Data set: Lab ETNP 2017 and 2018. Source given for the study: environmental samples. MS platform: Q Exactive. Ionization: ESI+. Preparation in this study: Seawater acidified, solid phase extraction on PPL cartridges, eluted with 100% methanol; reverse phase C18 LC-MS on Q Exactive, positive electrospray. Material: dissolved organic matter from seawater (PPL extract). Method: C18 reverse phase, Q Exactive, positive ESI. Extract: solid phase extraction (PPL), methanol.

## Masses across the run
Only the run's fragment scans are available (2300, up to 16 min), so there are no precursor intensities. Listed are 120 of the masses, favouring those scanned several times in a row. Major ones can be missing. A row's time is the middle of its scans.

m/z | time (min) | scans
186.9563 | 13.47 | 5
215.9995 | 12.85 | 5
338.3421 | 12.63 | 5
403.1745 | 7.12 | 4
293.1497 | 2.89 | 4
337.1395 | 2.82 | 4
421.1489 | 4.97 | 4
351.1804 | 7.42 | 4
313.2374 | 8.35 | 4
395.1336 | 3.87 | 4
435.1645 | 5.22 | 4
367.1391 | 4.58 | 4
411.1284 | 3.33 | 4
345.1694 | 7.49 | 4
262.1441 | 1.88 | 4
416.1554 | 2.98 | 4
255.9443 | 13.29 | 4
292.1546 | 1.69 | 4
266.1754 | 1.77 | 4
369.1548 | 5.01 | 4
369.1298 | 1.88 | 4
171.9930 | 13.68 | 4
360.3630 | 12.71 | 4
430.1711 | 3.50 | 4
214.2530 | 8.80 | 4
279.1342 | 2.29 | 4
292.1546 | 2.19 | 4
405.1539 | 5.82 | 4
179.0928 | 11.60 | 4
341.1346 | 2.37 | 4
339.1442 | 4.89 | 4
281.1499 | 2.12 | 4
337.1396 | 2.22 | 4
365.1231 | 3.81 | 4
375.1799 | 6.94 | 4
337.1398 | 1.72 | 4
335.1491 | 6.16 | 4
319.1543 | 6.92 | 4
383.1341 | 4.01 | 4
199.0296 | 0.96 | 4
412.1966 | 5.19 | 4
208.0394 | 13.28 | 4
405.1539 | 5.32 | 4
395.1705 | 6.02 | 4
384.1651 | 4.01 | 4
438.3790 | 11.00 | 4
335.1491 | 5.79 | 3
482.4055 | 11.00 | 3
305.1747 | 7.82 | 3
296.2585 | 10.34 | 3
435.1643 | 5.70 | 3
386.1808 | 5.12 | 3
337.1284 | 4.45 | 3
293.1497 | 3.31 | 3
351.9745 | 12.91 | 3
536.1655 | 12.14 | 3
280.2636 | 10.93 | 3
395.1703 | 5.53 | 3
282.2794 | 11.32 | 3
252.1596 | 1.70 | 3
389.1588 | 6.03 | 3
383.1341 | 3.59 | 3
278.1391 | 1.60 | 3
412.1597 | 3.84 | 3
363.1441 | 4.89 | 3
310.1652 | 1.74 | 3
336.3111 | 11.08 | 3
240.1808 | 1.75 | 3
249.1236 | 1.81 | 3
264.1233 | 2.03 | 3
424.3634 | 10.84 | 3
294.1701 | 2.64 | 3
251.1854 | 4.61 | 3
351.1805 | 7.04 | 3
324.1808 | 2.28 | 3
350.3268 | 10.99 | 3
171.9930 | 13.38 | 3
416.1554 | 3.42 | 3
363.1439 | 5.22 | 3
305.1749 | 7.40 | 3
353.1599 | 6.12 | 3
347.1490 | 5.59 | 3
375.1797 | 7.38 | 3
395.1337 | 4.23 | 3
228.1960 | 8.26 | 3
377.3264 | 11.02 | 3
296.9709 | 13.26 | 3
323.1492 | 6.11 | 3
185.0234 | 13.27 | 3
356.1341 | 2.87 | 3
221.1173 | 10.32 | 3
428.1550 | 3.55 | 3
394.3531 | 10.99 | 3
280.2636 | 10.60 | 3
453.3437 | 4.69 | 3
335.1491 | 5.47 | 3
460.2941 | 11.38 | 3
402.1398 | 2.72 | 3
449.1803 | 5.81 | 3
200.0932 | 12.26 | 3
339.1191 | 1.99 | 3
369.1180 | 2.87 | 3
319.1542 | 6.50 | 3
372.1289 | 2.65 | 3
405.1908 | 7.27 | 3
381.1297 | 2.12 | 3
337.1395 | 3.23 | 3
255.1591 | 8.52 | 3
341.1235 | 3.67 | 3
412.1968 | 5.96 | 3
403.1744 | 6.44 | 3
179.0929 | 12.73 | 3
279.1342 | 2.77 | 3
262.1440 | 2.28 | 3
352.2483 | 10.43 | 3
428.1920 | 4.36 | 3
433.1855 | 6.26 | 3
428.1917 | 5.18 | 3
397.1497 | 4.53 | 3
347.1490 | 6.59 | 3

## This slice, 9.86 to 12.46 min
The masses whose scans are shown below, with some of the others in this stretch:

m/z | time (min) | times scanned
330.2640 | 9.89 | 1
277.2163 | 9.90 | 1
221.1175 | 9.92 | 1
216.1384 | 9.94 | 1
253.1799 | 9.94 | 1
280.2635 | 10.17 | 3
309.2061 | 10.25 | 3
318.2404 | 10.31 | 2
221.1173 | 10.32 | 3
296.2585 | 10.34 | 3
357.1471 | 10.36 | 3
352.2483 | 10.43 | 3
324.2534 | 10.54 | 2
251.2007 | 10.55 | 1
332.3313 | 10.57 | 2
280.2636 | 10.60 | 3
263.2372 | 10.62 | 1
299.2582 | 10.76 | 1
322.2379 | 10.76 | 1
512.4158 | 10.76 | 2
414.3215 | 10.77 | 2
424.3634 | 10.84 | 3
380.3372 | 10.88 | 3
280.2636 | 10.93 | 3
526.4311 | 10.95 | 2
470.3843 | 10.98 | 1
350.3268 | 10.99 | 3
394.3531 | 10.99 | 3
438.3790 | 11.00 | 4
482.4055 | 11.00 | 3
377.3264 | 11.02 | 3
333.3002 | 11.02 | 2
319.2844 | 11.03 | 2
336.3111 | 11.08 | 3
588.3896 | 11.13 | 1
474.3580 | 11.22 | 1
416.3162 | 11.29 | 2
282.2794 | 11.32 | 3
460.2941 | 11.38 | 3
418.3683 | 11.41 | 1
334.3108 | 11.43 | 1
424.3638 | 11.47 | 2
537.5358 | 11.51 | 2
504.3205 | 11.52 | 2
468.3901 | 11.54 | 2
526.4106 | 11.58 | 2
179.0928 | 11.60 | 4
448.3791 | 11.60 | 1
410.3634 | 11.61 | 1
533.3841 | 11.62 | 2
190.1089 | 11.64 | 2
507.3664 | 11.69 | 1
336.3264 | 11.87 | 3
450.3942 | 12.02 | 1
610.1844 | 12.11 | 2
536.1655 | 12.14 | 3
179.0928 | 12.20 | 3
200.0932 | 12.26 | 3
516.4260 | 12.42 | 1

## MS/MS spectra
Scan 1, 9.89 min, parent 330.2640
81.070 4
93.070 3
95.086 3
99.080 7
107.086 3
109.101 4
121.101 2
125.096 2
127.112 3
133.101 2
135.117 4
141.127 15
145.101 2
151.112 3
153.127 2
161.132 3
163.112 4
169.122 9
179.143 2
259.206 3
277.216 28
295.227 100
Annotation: Composition C18H36NO4+; not identified further.
Annotated peaks: 99.080 C6H11O+ | 135.117 C10H15+ | 141.127 C9H17O+ | 169.122 C10H17O2+ | 277.216 C18H29O2+ (2 H2O + NH3 lost) | 295.227 C18H31O3+ (H2O + NH3 lost)

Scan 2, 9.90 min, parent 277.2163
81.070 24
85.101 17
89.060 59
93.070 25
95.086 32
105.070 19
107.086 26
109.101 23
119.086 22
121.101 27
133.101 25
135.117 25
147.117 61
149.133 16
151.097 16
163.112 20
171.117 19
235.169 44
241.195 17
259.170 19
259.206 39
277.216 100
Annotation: Composition C18H29O2+; not identified further.
Annotated peaks: 81.070 C6H9+ | 85.101 C6H13+ | 93.070 C7H9+ | 95.086 C7H11+ | 105.070 C8H9+ | 107.086 C8H11+ | 109.101 C8H13+ | 119.086 C9H11+ | 121.101 C9H13+ | 133.101 C10H13+ | 135.117 C10H15+ | 147.117 C11H15+ | 149.133 C11H17+ | 163.112 C11H15O+ | 235.169 C15H23O2+ (C3H6 lost) | 241.195 C18H25+ (2 H2O lost) | 259.206 C18H27O+ (H2O lost) | 277.216 C18H29O2+ precursor

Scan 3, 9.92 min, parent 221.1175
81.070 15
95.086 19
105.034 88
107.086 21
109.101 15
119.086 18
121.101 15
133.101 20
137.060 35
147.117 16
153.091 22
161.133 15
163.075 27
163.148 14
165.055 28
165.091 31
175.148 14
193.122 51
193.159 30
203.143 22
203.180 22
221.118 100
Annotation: Composition C13H17O3+; not identified further. May be an in-source fragment.
Annotated peaks: 81.070 C6H9+ | 95.086 C7H11+ | 105.034 C7H5O+ | 107.086 C8H11+ | 109.101 C8H13+ | 119.086 C9H11+ | 121.101 C9H13+ | 133.101 C10H13+ (C3H4O3 lost) | 137.060 C8H9O2+ (C5H8O lost) | 147.117 C11H15+ (C2H2O3 lost) | 153.091 C9H13O2+ (C4H4O lost) | 163.075 C10H11O2+ (C3H6O lost) | 165.055 C9H9O3+ (C4H8 lost) | 165.091 C10H13O2+ (C3H4O lost) | 193.122 C12H17O2+ (CO lost) | 221.118 C13H17O3+ precursor

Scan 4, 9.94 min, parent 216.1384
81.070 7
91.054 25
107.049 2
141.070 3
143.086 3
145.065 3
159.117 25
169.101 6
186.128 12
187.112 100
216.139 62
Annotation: C14H18NO+; most likely C14H17NO as [M+H]+. No structure assigned.
Annotated peaks: 81.070 C6H9+ | 91.054 C7H7+ | 159.117 C12H15+ (C2H3NO lost) | 169.101 C13H13+ (CH5NO lost) | 186.128 C13H16N+ (CH2O lost) | 187.112 C13H15O+ (CH3N lost) | 216.139 C14H18NO+ precursor

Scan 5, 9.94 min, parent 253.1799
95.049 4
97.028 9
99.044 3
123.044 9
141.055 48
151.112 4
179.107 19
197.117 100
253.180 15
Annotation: C15H25O3+; most likely C15H24O3 as [M+H]+. No structure assigned.
Ranked candidates for C15H24O3 [M+H]+: 5,7-ditert-butyl-8-oxabicyclo[3.2.1]octane-3,6-dione, CC(C)(C)C1C(=O)C2(C(C)(C)C)CC(=O)CC1O2, p=0.09 | CC(C)(C)CC(=O)C=CC=CC(=O)OC(C)(C)C (in silico), p=0.04 | not listed, p=0.87
Annotated peaks: 97.028 C5H5O2+ | 123.044 C7H7O2+ | 141.055 C7H9O3+ | 179.107 C11H15O2+ (C4H10O lost) | 197.117 C11H17O3+ (C4H8 lost) | 253.180 C15H25O3+ precursor

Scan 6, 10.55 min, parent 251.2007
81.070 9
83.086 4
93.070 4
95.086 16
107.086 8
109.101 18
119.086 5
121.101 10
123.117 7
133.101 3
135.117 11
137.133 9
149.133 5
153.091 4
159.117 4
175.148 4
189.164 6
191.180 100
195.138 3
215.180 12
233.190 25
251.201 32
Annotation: C16H27O2+; most likely C16H26O2 as [M+H]+. No structure assigned.
Ranked candidates for C16H26O2 [M+H]+: Sclareolide, CC1(C)CCCC2(C)C1CCC1(C)OC(=O)CC12, p=0.23 | not listed, p=0.77
Annotated peaks: 81.070 C6H9+ | 93.070 C7H9+ | 95.086 C7H11+ | 107.086 C8H11+ | 109.101 C8H13+ | 119.086 C9H11+ | 121.101 C9H13+ | 123.117 C9H15+ | 135.117 C10H15+ | 137.133 C10H17+ | 149.133 C11H17+ | 175.148 C13H19+ (C3H8O2 lost) | 189.164 C14H21+ (C2H6O2 lost) | 191.180 C14H23+ (C2H4O2 lost) | 215.180 C16H23+ (2 H2O lost) | 233.190 C16H25O+ (H2O lost) | 251.201 C16H27O2+ precursor

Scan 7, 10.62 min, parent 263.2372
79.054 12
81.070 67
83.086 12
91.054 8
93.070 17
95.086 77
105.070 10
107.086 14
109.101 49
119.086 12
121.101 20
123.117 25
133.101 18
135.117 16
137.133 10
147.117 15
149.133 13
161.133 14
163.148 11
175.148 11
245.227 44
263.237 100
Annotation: Tentatively the lipid FA 18:2 (C18H32O2, [M+H-H2O]+).
Annotated peaks: 79.054 C6H7+ | 81.070 C6H9+ | 83.086 C6H11+ | 91.054 C7H7+ | 93.070 C7H9+ | 95.086 C7H11+ | 105.070 C8H9+ | 107.086 C8H11+ | 109.101 C8H13+ | 119.086 C9H11+ | 121.101 C9H13+ | 123.117 C9H15+ | 133.101 C10H13+ | 135.117 C10H15+ | 137.133 C10H17+ | 147.117 C11H15+ | 149.133 C11H17+ | 161.133 C12H17+ | 163.148 C12H19+ | 175.148 C13H19+ (C5H12O lost) | 245.227 C18H29+ (H2O lost) | 263.237 C18H31O+ precursor

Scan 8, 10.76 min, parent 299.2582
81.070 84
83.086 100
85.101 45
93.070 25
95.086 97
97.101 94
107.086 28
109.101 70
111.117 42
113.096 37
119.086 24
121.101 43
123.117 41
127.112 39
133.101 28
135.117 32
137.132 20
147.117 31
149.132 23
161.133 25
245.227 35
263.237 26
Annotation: Composition C18H35O3+; not identified further.
Annotated peaks: 81.070 C6H9+ | 83.086 C6H11+ | 85.101 C6H13+ | 93.070 C7H9+ | 95.086 C7H11+ | 97.101 C7H13+ | 107.086 C8H11+ | 109.101 C8H13+ | 111.117 C8H15+ | 113.096 C7H13O+ | 119.086 C9H11+ | 121.101 C9H13+ | 123.117 C9H15+ | 127.112 C8H15O+ | 133.101 C10H13+ | 135.117 C10H15+ | 137.132 C10H17+ | 147.117 C11H15+ | 149.132 C11H17+ | 161.133 C12H17+ | 245.227 C18H29+ (3 H2O lost) | 263.237 C18H31O+ (2 H2O lost)

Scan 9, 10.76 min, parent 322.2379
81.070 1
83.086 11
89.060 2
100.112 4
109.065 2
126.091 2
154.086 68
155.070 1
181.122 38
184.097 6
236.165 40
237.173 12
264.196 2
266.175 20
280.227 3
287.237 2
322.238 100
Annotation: C19H32NO3+; most likely C19H31NO3 as [M+H]+. No structure assigned.
Annotated peaks: 83.086 C6H11+ | 100.112 C6H14N+ | 154.086 C8H12NO2+ | 181.122 C11H17O2+ | 184.097 C9H14NO3+ | 236.165 C14H22NO2+ (C5H10O lost) | 237.173 C14H23NO2+• | 266.175 C15H24NO3+ (C4H8 lost) | 280.227 C17H30NO2+ (C2H2O lost) | 322.238 C19H32NO3+ precursor

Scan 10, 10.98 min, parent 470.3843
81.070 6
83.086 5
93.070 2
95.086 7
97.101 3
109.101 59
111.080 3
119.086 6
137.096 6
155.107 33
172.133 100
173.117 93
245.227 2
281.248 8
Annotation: Composition C27H52NO5+; not identified further.
Annotated peaks: 81.070 C6H9+ | 83.086 C6H11+ | 95.086 C7H11+ | 109.101 C8H13+ | 119.086 C9H11+ | 137.096 C9H13O+ | 155.107 C9H15O2+ | 172.133 C9H18NO2+ | 173.117 C9H17O3+ | 281.248 C18H33O2+

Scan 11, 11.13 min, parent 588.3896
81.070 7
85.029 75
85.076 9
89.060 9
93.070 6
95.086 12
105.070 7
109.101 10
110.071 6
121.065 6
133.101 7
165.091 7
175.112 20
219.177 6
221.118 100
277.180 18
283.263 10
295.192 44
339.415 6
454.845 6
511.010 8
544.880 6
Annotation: Small ions: 165.091 C10H13O2+, 133.101 C10H13+, 121.065 C8H9O+, 110.071 C5H8N3+, 109.101 C8H13+, 105.070 C8H9+, 95.086 C7H11+, 93.070 C7H9+, 89.060 C4H9O2+, 85.076 C4H9N2+, 85.029 C4H5O2+, 81.070 C6H9+. No formula scored well. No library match.

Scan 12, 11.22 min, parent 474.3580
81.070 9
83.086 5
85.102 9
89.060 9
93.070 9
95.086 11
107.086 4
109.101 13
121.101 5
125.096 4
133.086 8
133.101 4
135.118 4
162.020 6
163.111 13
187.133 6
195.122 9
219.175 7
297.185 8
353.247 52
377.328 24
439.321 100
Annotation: Composition C29H48NO4+; not identified further.
Annotated peaks: 81.070 C6H9+ | 83.086 C6H11+ | 85.102 C6H13+ | 93.070 C7H9+ | 95.086 C7H11+ | 107.086 C8H11+ | 109.101 C8H13+ | 121.101 C9H13+ | 133.101 C10H13+ | 163.111 C11H15O+ | 187.133 C10H19O3+ | 219.175 C15H23O+ | 377.328 C24H43NO2+• | 439.321 C29H43O3+ (H2O + NH3 lost)

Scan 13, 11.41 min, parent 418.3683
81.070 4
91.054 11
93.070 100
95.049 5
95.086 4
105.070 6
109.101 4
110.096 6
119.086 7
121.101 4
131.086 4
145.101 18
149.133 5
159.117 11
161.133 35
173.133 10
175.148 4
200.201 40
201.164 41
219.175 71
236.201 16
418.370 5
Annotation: Ion formula probably C27H48NO2+.
Annotated peaks: 91.054 C7H7+ | 93.070 C7H9+ | 95.049 C6H7O+ | 95.086 C7H11+ | 105.070 C8H9+ | 110.096 C7H12N+ | 119.086 C9H11+ | 121.101 C9H13+ | 131.086 C10H11+ | 145.101 C11H13+ | 149.133 C11H17+ | 159.117 C12H15+ | 161.133 C12H17+ | 173.133 C13H17+ | 175.148 C13H19+ | 200.201 C12H26NO+ | 201.164 C15H21+ | 219.175 C15H23O+ | 236.201 C15H26NO+ | 418.370 C27H48NO2+ precursor

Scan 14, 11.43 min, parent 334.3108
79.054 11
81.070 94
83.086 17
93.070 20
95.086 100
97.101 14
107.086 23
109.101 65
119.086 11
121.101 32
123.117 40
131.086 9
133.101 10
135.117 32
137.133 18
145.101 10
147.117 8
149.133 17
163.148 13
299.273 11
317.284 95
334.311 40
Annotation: Composition C22H40NO+; not identified further.
Annotated peaks: 79.054 C6H7+ | 81.070 C6H9+ | 83.086 C6H11+ | 93.070 C7H9+ | 95.086 C7H11+ | 97.101 C7H13+ | 107.086 C8H11+ | 109.101 C8H13+ | 119.086 C9H11+ | 121.101 C9H13+ | 123.117 C9H15+ | 131.086 C10H11+ | 133.101 C10H13+ | 135.117 C10H15+ | 137.133 C10H17+ | 145.101 C11H13+ | 147.117 C11H15+ | 149.133 C11H17+ | 163.148 C12H19+ | 299.273 C22H35+ (H2O + NH3 lost) | 317.284 C22H37O+ (NH3 lost) | 334.311 C22H40NO+ precursor

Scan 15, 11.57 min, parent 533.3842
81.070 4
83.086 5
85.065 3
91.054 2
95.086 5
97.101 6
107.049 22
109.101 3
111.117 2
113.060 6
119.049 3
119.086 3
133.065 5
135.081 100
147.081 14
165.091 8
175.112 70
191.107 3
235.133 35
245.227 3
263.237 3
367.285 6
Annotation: Ion formula probably C32H53O6+.
Annotated peaks: 81.070 C6H9+ | 83.086 C6H11+ | 95.086 C7H11+ | 97.101 C7H13+ | 107.049 C7H7O+ | 113.060 C6H9O2+ | 133.065 C9H9O+ | 135.081 C9H11O+ | 147.081 C10H11O+ | 165.091 C10H13O2+ | 175.112 C12H15O+ | 235.133 C14H19O3+ | 367.285 C22H39O4+

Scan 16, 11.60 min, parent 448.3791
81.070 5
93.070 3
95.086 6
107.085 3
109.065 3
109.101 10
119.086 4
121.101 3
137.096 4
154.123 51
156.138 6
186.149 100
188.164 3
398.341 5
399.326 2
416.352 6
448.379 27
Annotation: Ion formula probably C28H50NO3+.
Annotated peaks: 81.070 C6H9+ | 95.086 C7H11+ | 109.101 C8H13+ | 154.123 C9H16NO+ | 156.138 C9H18NO+ | 186.149 C10H20NO2+ | 398.341 C27H44NO+ | 416.352 C27H46NO2+ (CH4O lost) | 448.379 C28H50NO3+ precursor

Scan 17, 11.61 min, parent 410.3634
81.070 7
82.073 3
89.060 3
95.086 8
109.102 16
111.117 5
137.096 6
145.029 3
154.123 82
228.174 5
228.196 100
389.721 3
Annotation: C25H48NO3+; most likely C25H47NO3 as [M+H]+. No structure assigned.
Annotated peaks: 81.070 C6H9+ | 95.086 C7H11+ | 109.102 C8H13+ | 111.117 C8H15+ | 137.096 C9H13O+ | 154.123 C9H16NO+ | 228.196 C13H26NO2+

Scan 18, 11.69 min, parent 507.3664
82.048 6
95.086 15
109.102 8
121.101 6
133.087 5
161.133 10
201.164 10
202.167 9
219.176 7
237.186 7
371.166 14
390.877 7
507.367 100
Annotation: Ion formula probably C28H52NaO6+. This ion alone may not settle the call.
Annotated peaks: 95.086 C7H11+ | 109.102 C8H13+ | 121.101 C9H13+ | 161.133 C12H17+ | 201.164 C15H21+ | 237.186 C15H25O2+ | 507.367 C28H52NaO6+ precursor

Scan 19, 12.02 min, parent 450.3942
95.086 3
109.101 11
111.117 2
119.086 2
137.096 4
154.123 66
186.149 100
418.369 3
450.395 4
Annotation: Composition C28H52NO3+; not identified further. Likely class: Fatty Acyls.
Annotated peaks: 109.101 C8H13+ | 137.096 C9H13O+ | 154.123 C9H16NO+ | 186.149 C10H20NO2+ | 450.395 C28H52NO3+ precursor

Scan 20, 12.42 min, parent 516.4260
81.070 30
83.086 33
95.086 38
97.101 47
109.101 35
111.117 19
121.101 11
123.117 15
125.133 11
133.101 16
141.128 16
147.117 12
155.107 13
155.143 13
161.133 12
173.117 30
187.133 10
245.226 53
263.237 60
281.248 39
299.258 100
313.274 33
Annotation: C29H58NO6+; most likely C29H54O6 as [M+NH4]+. No structure assigned.
Annotated peaks: 81.070 C6H9+ | 83.086 C6H11+ | 95.086 C7H11+ | 97.101 C7H13+ | 109.101 C8H13+ | 111.117 C8H15+ | 121.101 C9H13+ | 123.117 C9H15+ | 125.133 C9H17+ | 133.101 C10H13+ | 141.128 C9H17O+ | 147.117 C11H15+ | 155.107 C9H15O2+ | 155.143 C10H19O+ | 161.133 C12H17+ | 173.117 C9H17O3+ | 187.133 C10H19O3+ | 245.226 C18H29+ | 263.237 C18H31O+ | 281.248 C18H33O2+ | 299.258 C18H35O3+ | 313.274 C19H37O3+

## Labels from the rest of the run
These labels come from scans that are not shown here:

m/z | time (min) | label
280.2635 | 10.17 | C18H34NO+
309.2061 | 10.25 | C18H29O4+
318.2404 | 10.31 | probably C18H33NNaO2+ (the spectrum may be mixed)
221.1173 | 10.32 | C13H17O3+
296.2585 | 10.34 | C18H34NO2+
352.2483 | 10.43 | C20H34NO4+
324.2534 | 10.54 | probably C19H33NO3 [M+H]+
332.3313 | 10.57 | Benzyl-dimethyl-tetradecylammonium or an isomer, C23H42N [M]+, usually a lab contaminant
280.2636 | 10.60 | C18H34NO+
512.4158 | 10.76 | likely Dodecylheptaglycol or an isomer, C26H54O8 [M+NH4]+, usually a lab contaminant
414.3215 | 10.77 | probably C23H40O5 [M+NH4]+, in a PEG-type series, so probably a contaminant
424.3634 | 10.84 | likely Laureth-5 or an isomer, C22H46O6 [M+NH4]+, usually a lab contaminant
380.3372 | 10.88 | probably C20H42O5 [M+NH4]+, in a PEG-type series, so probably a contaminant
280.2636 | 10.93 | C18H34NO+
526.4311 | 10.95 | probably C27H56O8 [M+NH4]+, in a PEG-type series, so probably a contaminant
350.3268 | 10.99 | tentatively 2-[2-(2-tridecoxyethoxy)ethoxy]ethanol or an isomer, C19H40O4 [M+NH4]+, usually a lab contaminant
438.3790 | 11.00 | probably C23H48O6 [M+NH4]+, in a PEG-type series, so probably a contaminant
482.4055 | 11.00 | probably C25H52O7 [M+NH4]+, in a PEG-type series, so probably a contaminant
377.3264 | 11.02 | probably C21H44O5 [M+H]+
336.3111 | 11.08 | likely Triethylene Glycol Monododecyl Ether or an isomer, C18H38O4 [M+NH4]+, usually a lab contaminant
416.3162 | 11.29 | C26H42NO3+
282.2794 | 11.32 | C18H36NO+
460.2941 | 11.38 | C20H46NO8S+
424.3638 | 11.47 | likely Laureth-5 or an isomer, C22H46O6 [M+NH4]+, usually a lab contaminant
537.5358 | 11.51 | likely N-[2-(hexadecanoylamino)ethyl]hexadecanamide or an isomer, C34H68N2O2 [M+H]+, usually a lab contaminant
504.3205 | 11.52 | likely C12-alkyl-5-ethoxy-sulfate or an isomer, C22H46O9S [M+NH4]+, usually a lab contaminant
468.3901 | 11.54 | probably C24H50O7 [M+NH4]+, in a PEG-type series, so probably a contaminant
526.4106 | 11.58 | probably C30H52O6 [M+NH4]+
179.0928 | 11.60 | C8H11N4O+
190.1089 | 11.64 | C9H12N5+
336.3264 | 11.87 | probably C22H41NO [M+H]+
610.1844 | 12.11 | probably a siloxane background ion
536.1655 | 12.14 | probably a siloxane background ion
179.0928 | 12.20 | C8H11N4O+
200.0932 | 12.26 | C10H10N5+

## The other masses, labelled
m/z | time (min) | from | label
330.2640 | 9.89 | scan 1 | C18H36NO4+
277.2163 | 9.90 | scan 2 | C18H29O2+
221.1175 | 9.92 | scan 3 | C13H17O3+
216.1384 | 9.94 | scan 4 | probably C14H17NO [M+H]+
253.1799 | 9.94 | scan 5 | probably C15H24O3 [M+H]+
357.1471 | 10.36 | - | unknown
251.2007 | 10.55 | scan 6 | probably C16H26O2 [M+H]+
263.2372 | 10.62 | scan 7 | tentatively FA 18:2, C18H32O2 [M+H-H2O]+
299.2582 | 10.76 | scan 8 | C18H35O3+
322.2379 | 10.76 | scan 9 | probably C19H31NO3 [M+H]+
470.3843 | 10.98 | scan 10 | C27H52NO5+
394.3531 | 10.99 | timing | probably [M+NH4]+ of the molecule that gives 377.3264 (C21H44O5)
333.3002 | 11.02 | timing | probably [M+H]+ of the molecule that gives 350.3268 (tentatively 2-[2-(2-tridecoxyethoxy)ethoxy]ethanol or an isomer), usually a lab contaminant
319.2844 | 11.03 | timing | probably [M+H]+ of the molecule that gives 336.3111 (likely Triethylene Glycol Monododecyl Ether or an isomer), usually a lab contaminant
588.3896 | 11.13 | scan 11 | unknown
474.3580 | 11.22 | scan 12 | C29H48NO4+
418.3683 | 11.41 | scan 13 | tentatively C27H48NO2+
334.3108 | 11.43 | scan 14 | C22H40NO+
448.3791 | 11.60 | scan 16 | tentatively C28H50NO3+
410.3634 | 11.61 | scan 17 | probably C25H47NO3 [M+H]+
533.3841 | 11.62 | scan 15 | tentatively C32H53O6+
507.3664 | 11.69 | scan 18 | tentatively C28H52NaO6+
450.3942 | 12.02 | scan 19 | C28H52NO3+
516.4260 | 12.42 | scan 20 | probably C29H54O6 [M+NH4]+

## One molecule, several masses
- At 10.99 min, 2 masses probably come from one molecule, tentatively 2-[2-(2-tridecoxyethoxy)ethoxy]ethanol or an isomer (C19H40O4), usually a lab contaminant: 350.3268 [M+NH4]+ and 333.3002 [M+H]+.
- At 11.02 min, 2 masses probably come from one molecule, C21H44O5: 377.3264 [M+H]+ and 394.3531 [M+NH4]+.
- At 11.08 min, 2 masses probably come from one molecule, likely Triethylene Glycol Monododecyl Ether or an isomer (C18H38O4), usually a lab contaminant: 336.3111 [M+NH4]+ and 319.2844 [M+H]+.